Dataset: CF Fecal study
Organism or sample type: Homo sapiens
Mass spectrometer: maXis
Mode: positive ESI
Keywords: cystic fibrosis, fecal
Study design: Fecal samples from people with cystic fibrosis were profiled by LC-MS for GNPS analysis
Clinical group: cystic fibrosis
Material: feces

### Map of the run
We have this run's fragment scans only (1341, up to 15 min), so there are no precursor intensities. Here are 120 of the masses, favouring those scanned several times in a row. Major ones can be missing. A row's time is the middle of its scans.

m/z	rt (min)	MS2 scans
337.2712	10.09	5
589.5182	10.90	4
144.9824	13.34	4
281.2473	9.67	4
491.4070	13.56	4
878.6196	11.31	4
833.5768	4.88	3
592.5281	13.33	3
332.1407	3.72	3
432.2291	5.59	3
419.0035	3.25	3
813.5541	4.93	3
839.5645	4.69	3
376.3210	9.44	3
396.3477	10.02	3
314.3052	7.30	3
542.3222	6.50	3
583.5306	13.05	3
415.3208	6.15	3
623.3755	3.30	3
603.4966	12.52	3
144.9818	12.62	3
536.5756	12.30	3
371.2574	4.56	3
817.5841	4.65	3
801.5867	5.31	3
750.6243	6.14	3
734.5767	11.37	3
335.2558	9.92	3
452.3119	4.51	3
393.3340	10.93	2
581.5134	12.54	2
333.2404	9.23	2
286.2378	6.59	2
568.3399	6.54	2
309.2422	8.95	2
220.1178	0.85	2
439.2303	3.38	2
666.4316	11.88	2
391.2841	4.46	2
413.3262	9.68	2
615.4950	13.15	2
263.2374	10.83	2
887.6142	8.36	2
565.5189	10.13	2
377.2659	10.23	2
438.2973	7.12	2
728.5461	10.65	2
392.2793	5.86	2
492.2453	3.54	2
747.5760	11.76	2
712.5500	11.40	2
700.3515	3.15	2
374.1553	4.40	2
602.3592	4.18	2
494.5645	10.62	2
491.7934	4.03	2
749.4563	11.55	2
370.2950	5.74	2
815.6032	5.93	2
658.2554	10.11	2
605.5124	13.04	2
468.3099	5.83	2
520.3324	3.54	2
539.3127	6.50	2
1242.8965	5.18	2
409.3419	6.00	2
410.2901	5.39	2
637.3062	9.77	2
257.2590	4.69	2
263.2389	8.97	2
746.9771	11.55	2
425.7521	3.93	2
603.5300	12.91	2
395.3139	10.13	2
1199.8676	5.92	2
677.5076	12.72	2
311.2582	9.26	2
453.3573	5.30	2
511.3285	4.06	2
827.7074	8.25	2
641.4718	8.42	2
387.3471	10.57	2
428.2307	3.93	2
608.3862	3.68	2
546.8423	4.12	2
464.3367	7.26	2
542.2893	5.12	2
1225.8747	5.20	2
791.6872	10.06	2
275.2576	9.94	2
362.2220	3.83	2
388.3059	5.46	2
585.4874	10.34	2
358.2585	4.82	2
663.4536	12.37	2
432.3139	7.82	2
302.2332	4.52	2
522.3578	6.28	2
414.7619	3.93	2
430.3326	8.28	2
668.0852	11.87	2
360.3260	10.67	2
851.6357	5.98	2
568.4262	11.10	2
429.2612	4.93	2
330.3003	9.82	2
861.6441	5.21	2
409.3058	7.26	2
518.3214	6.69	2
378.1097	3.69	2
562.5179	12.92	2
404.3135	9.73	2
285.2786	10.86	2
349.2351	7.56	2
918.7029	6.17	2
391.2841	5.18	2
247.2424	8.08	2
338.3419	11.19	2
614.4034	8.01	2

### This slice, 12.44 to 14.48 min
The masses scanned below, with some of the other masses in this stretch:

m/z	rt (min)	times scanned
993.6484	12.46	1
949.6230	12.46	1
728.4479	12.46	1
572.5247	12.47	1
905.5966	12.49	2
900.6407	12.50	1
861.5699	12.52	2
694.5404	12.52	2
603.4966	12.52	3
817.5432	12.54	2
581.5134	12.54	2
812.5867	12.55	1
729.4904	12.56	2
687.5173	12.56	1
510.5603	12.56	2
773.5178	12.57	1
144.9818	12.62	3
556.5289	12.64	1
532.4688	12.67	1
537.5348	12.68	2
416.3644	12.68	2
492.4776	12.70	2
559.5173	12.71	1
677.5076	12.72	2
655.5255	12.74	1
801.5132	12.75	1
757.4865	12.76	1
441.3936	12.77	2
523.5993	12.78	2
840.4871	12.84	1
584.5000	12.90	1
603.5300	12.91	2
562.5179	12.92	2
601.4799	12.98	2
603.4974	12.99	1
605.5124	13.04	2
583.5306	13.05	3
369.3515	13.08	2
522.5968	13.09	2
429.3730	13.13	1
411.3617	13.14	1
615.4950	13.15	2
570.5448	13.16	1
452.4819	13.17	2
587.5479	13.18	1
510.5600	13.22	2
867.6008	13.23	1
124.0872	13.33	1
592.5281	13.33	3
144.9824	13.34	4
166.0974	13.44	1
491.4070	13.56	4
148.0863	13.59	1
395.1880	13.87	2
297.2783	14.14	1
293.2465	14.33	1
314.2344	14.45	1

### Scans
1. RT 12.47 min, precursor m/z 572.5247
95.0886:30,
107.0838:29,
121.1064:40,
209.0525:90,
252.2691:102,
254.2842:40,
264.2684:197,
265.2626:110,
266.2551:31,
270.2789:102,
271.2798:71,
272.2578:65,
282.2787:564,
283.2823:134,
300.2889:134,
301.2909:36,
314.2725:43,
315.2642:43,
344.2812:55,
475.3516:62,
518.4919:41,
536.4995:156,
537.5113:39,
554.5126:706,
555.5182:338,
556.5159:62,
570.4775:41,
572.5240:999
C34H70NO5+; most likely C34H69NO5 as [M+H]+. No structure assigned. (p = 0.96)

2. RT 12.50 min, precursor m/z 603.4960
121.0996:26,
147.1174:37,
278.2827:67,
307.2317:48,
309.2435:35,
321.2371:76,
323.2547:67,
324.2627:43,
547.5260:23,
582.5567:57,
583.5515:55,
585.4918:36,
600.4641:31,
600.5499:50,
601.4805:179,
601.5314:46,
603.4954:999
Ion formula probably C36H68NaO5+. This scan alone may not settle the call.

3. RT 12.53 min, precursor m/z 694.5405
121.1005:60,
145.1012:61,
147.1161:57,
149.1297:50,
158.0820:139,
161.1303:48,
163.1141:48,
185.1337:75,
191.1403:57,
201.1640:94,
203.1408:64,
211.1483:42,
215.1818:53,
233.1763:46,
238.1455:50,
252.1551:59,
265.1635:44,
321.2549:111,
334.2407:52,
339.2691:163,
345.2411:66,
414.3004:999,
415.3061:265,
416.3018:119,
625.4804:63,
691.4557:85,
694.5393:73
Assigned product ions: 414.3004 C26H40NO3+, 339.2691 C24H35O+. [M+H-H2O]+ of C44H73NO6; a weak lead is CCCCCC=CCC=CCCCCCCCC(=O)OC1CCC2(C)C(CCC3C2CC(O)C2(C)C(C(C)CCC(=O)NCC(=O)O)CCC32)C1 or something close to it. (p = 0.55)

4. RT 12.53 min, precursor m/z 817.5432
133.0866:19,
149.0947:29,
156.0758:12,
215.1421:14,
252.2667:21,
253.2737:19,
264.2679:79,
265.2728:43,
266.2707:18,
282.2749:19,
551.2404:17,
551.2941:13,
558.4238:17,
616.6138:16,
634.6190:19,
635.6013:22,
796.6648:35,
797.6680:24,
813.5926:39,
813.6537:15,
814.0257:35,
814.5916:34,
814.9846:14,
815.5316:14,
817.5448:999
Small ions: 156.0758 C6H10N3O2+, 133.0866 C6H13O3+.

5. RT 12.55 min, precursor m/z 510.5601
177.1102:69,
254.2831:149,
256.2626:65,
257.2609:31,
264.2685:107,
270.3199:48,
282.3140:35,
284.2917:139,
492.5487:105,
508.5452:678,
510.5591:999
Neutral losses: H2O to 492.5487. Assigned product ions: 492.5487 C34H70N+, 282.3140 C19H40N+, 256.2626 C16H34NO+, 254.2831 C17H36N+. The ion is C34H72NO+.

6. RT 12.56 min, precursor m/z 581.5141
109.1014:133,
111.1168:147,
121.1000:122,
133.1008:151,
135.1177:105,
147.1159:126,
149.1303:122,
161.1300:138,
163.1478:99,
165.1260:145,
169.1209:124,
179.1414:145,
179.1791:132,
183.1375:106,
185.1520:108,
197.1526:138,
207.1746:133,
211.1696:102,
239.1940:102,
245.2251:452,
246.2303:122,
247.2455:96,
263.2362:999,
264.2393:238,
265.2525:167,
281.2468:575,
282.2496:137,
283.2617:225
[M+H]+ of C36H68O5; a weak lead is 12-[(Z,12R)-12-hydroxyoctadec-9-enoyl]oxyoctadecanoic acid, CCCCCCC(O)CC=CCCCCCCCC(=O)OC(CCCCCC)CCCCCCCCCCC(=O)O or something close to it. (p = 0.51). Class: Fatty Acyls.
Candidates for C36H68O5 [M+H]+, with the chance of each:
  12-[(Z,12R)-12-hydroxyoctadec-9-enoyl]oxyoctadecanoic acid, CCCCCCC(O)CC=CCCCCCCCC(=O)OC(CCCCCC)CCCCCCCCCCC(=O)O 24%
  other 76%

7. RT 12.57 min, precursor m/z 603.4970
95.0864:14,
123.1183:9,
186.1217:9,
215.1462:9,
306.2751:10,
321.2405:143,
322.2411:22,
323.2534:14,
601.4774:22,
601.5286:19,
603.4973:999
Appears at about the same time as scan 6, and together they fit one molecule, C36H68O5, as [M+H]+ there and [M+Na]+ here. The ion is then C36H68NaO5+.
Candidates for C36H68O5 [M+Na]+, with the chance of each:
  [(Z,12R)-12-hydroxyoctadec-9-enoyl] 12-hydroxyoctadecanoate, CCCCCCC(O)CC=CCCCCCCCC(=O)OC(=O)CCCCCCCCCCC(O)CCCCCC 17%
  12-(12-hydroxyoctadecanoyloxy)octadec-9-enoic acid, CCCCCCC(O)CCCCCCCCCCC(=O)OC(CC=CCCCCCCCC(=O)O)CCCCCC 9%
  other 74%

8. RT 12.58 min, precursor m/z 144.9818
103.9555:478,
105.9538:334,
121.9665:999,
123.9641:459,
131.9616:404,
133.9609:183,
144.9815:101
Reads as inorganic or metal-containing ion. (p = 0.80)

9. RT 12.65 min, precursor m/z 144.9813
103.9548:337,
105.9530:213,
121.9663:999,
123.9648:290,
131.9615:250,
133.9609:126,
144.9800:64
Reads as inorganic or metal-containing ion. (p = 0.80)

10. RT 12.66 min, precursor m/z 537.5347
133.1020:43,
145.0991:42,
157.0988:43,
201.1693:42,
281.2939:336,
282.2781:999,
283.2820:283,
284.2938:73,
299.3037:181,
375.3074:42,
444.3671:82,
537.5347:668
Ion formula probably C34H69N2O2+. The call may need more than this one scan. (p = 0.75).
Candidates for C34H68N2O2 [M+H]+, with the chance of each:
  N-[2-(hexadecanoylamino)ethyl]hexadecanamide, CCCCCCCCCCCCCCCC(=O)NCCNC(=O)CCCCCCCCCCCCCCC 48%
  other 52%

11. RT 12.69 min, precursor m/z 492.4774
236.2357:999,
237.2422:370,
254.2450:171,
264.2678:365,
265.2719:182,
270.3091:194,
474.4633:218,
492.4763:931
Peaks explained: 474.4633 C32H60NO+, 264.2678 C18H34N+, 236.2357 C16H30N+. Cer 32:1;O2, C32H63NO3, [M+H-H2O]+; ceramide by its class-specific fragments. Only the total of carbons and double bonds is known.

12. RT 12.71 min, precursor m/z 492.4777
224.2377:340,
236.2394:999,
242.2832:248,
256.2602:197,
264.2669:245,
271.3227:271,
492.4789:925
Ion formula probably C32H62NO2+. This scan alone may not settle the call.

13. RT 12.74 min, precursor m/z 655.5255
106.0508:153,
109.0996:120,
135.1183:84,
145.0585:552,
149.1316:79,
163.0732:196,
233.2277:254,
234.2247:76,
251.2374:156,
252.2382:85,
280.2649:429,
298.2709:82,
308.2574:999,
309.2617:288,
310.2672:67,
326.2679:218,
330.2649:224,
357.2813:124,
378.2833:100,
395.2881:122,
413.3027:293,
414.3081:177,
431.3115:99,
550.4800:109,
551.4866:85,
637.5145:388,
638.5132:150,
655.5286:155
Assigned product ions: 637.5145 C37H69N2O6+, 413.3027 C22H41N2O5+, 308.2574 C19H34NO2+. C37H71N2O7+; most likely C37H70N2O7 as [M+H]+. No structure assigned. (p = 0.97). Class: Carboxylic acids and derivatives.
Candidates for C37H70N2O7 [M+H]+, with the chance of each:
  CC(C)CCCCCCCCCCCC(=O)OC(CCCCCCCCCCCC(C)C)CC(=O)NCC(=O)NC(CO)C(=O)O 49%
  NAGlySer 15:0/17:0, CCCCCCCCCCCCCCC(=O)OC(CCCCCCCC)CCCCCCCC(=O)NCC(=O)NC(CO)C(=O)O 5%
  other 46%

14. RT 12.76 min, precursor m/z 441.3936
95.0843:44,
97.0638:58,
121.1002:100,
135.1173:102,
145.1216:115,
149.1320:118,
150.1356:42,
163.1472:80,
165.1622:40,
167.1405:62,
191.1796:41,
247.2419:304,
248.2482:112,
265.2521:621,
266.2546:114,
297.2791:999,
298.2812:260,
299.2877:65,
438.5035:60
Fragments: 297.2791 C19H37O2+, 265.2521 C18H33O+, 149.1320 C11H17+, 145.1216 C8H17O2+. C27H53O4+; most likely C27H52O4 as [M+H]+. No structure assigned. (p = 0.96) Class: Fatty Acyls.

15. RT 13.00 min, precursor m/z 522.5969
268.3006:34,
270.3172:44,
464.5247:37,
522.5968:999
The ion is C36H76N+.

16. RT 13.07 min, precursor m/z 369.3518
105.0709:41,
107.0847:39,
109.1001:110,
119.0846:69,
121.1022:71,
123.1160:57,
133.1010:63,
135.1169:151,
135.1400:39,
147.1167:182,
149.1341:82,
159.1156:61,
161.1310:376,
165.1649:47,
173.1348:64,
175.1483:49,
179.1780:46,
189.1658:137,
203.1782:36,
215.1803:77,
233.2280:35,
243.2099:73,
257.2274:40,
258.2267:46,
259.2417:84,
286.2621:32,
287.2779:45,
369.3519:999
Assigned ions: 259.2417 C19H31+, 147.1167 C11H15+, 135.1169 C10H15+, 109.1001 C8H13+. The ion is C27H45+. (p = 0.99). Class: Steroids and steroid derivatives.
Candidates, with the chance of each:
  CC(C)CCCC(C)C1CCC2C3C=CC4=CCCCC4(C)C3CCC12C as [M+H]+ 14%
  Cholesterol, CC(C)CCCC(C)C1CCC2C3CC=C4CC(O)CCC4(C)C3CCC12C as [M+H-H2O]+ 7%
  C=CC(C(C)C)C(C)C1CCC2C3CC=C4CCCCC4(C)C3CCC12C as [M+H]+ 4%
  other 75%

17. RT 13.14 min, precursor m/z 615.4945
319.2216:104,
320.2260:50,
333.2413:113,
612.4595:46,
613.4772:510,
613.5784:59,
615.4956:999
Ion formula probably C37H68NaO5+.

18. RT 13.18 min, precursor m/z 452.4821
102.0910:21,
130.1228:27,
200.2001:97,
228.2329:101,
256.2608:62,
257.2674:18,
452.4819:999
Assigned product ions: 228.2329 C14H30NO+, 200.2001 C12H26NO+, 130.1228 C7H16NO+, 102.0910 C5H12NO+. [M+H]+ of C30H61NO; a weak lead is N-hexadecyltetradecanamide, CCCCCCCCCCCCCCCCNC(=O)CCCCCCCCCCCCC or something close to it. (p = 0.52). Class: Fatty Acyls.
Candidates for C30H61NO [M+H]+, with the chance of each:
  N-hexadecyltetradecanamide, CCCCCCCCCCCCCCCCNC(=O)CCCCCCCCCCCCC 36%
  N-octadecyldodecanamide, CCCCCCCCCCCCCCCCCCNC(=O)CCCCCCCCCCC 33%
  N-tetradecylhexadecanamide, CCCCCCCCCCCCCCCC(=O)NCCCCCCCCCCCCCC 11%
  other 20%

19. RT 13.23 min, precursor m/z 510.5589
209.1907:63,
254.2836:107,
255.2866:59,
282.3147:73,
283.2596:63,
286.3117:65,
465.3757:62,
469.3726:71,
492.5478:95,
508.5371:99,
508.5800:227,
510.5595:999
Neutral losses: H2O to 492.5478. Ion formula probably C34H72NO+. This scan alone may not settle the call.

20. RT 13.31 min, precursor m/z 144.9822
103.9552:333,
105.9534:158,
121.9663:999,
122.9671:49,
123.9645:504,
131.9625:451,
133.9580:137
Reads as inorganic or metal-containing ion. (p = 0.80)

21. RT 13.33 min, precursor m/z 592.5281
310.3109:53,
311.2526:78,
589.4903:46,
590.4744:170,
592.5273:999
The ion is C35H71NNaO4+. This ion alone may not settle the call.

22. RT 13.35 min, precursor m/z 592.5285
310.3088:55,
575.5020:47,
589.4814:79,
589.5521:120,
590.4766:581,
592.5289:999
The ion is C35H71NNaO4+. This ion alone may not settle the call.

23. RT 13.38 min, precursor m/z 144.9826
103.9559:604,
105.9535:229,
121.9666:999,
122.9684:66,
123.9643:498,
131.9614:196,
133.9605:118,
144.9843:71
Reads as inorganic or metal-containing ion. (p = 0.80)

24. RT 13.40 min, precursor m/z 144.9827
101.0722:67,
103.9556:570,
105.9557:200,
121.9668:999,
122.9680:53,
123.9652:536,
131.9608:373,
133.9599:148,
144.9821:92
Reads as inorganic or metal-containing ion. (p = 0.80)

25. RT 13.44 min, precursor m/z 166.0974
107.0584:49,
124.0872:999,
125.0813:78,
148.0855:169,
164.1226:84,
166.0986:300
Neutral losses: H2O to 148.0855, C2H2O to 124.0872. Ion formula probably C8H12N3O+. The call may need more than this one scan. (p = 0.70).
Candidates for C8H11N3O [M+H]+, with the chance of each:
  CC(=O)Nc1ccc(C)c(N)n1 (in silico) 5%
  N-(2,4-diaminophenyl)acetamide, CC(=O)Nc1ccc(N)cc1N 5%
  CC(=O)Nc1nc(N)ccc1C (in silico) 3%
  CC(=O)Nc1cc(C)cc(N)n1 (in silico) 3%
  other 84%

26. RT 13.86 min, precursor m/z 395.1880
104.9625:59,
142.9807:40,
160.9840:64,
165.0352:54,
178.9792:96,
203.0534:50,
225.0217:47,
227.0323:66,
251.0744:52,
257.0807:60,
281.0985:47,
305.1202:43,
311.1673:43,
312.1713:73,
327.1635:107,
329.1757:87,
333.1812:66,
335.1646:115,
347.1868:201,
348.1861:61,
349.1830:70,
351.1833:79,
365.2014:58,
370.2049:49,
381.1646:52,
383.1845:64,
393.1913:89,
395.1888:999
Neutral losses: CH2O2 to 349.1830.

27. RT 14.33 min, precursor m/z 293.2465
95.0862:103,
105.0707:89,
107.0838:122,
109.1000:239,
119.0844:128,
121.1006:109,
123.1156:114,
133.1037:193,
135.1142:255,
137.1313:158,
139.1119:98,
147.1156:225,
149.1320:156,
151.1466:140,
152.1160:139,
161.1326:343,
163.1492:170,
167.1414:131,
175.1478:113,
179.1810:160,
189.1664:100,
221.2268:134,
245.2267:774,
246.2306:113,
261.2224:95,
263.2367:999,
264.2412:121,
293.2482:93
Peaks explained: 263.2367 C18H31O+, 245.2267 C18H29+. The ion is C19H33O2+. (p = 0.93)

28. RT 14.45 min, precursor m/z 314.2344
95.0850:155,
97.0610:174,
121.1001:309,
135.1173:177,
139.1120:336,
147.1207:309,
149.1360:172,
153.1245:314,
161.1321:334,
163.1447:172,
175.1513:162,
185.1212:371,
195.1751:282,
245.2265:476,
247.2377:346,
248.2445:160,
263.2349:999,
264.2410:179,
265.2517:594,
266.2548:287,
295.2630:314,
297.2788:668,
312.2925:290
Small ions: 139.1120 C9H15O+, 135.1173 C10H15+, 121.1001 C9H13+, 95.0850 C7H11+.

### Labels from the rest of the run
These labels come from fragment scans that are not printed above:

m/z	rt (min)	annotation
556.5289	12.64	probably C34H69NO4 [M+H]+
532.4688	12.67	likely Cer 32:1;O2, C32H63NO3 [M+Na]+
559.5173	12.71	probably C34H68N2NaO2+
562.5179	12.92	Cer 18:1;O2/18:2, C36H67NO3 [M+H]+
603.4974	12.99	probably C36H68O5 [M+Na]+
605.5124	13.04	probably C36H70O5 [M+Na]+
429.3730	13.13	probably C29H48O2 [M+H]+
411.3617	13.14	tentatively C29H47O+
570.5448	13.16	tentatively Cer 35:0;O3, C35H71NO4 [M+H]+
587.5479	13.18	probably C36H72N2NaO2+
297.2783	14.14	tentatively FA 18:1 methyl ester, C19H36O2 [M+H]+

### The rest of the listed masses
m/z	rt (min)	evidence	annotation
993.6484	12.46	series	likely a PEG-type polymer or detergent, one of a series 44.026 Da apart in neutral mass
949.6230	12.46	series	likely a PEG-type polymer or detergent, one of a series 44.026 Da apart in neutral mass
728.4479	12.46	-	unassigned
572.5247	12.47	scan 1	probably C34H69NO5 [M+H]+
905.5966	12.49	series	likely a PEG-type polymer or detergent, one of a series 44.026 Da apart in neutral mass
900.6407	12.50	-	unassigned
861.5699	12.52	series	likely a PEG-type polymer or detergent, one of a series 44.026 Da apart in neutral mass
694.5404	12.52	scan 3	tentatively CCCCCC=CCC=CCCCCCCCC(=O)OC1CCC2(C)C(CCC3C2CC(O)C2(C)C(C(C)CCC(=O)NCC(=O)O)CCC32)C1 or an isomer, C44H73NO6 [M+H-H2O]+
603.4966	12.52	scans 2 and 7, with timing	probably [M+Na]+ of the molecule that gives 581.5134 (C36H68O5)
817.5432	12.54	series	likely a PEG-type polymer or detergent, one of a series 44.026 Da apart in neutral mass
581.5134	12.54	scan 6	tentatively 12-[(Z,12R)-12-hydroxyoctadec-9-enoyl]oxyoctadecanoic acid or an isomer, C36H68O5 [M+H]+
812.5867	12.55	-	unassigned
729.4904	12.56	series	likely a PEG-type polymer or detergent, one of a series 44.026 Da apart in neutral mass
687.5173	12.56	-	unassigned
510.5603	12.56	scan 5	probably C34H72NO+
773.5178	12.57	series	likely a PEG-type polymer or detergent, one of a series 44.026 Da apart in neutral mass
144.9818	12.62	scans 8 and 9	probably an inorganic or metal-containing ion
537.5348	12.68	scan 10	tentatively C34H69N2O2+
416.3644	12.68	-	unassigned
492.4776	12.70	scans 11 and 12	Cer 32:1;O2, C32H63NO3 [M+H-H2O]+
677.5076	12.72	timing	probably [M+Na]+ of the molecule that gives 655.5255 (C37H70N2O7)
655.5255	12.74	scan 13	probably C37H70N2O7 [M+H]+
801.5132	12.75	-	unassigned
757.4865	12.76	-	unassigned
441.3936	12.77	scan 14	probably C27H52O4 [M+H]+
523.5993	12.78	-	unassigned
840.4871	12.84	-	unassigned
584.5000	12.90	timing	probably [M+Na]+ of the molecule that gives 562.5179 (Cer 18:1;O2/18:2)
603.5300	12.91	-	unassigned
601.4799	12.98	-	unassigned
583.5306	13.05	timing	probably [M+H]+ of the molecule that gives 605.5124 (C36H70O5)
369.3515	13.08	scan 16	C27H45+
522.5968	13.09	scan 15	probably C36H76N+
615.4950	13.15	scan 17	tentatively C37H68NaO5+
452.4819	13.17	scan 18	tentatively N-hexadecyltetradecanamide or an isomer, C30H61NO [M+H]+
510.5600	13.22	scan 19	tentatively C34H72NO+
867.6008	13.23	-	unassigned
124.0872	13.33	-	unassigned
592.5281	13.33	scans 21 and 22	probably C35H71NNaO4+
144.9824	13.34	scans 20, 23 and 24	probably an inorganic or metal-containing ion
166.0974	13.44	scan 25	tentatively C8H12N3O+
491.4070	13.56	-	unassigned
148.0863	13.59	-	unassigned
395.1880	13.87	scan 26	unassigned
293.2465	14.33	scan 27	C19H33O2+
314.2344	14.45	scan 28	unassigned

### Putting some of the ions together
- At 12.54 min, 2 masses probably come from one molecule, tentatively 12-[(Z,12R)-12-hydroxyoctadec-9-enoyl]oxyoctadecanoic acid or an isomer (C36H68O5): 581.5134 [M+H]+ and 603.4966 [M+Na]+.
- At 12.74 min, 2 masses probably come from one molecule, C37H70N2O7: 655.5255 [M+H]+ and 677.5076 [M+Na]+.
- At 12.92 min, 2 masses probably come from one molecule, Cer 18:1;O2/18:2 (C36H67NO3): 562.5179 [M+H]+ and 584.5000 [M+Na]+.
- At 13.04 min, 2 masses probably come from one molecule, C36H70O5: 605.5124 [M+Na]+ and 583.5306 [M+H]+.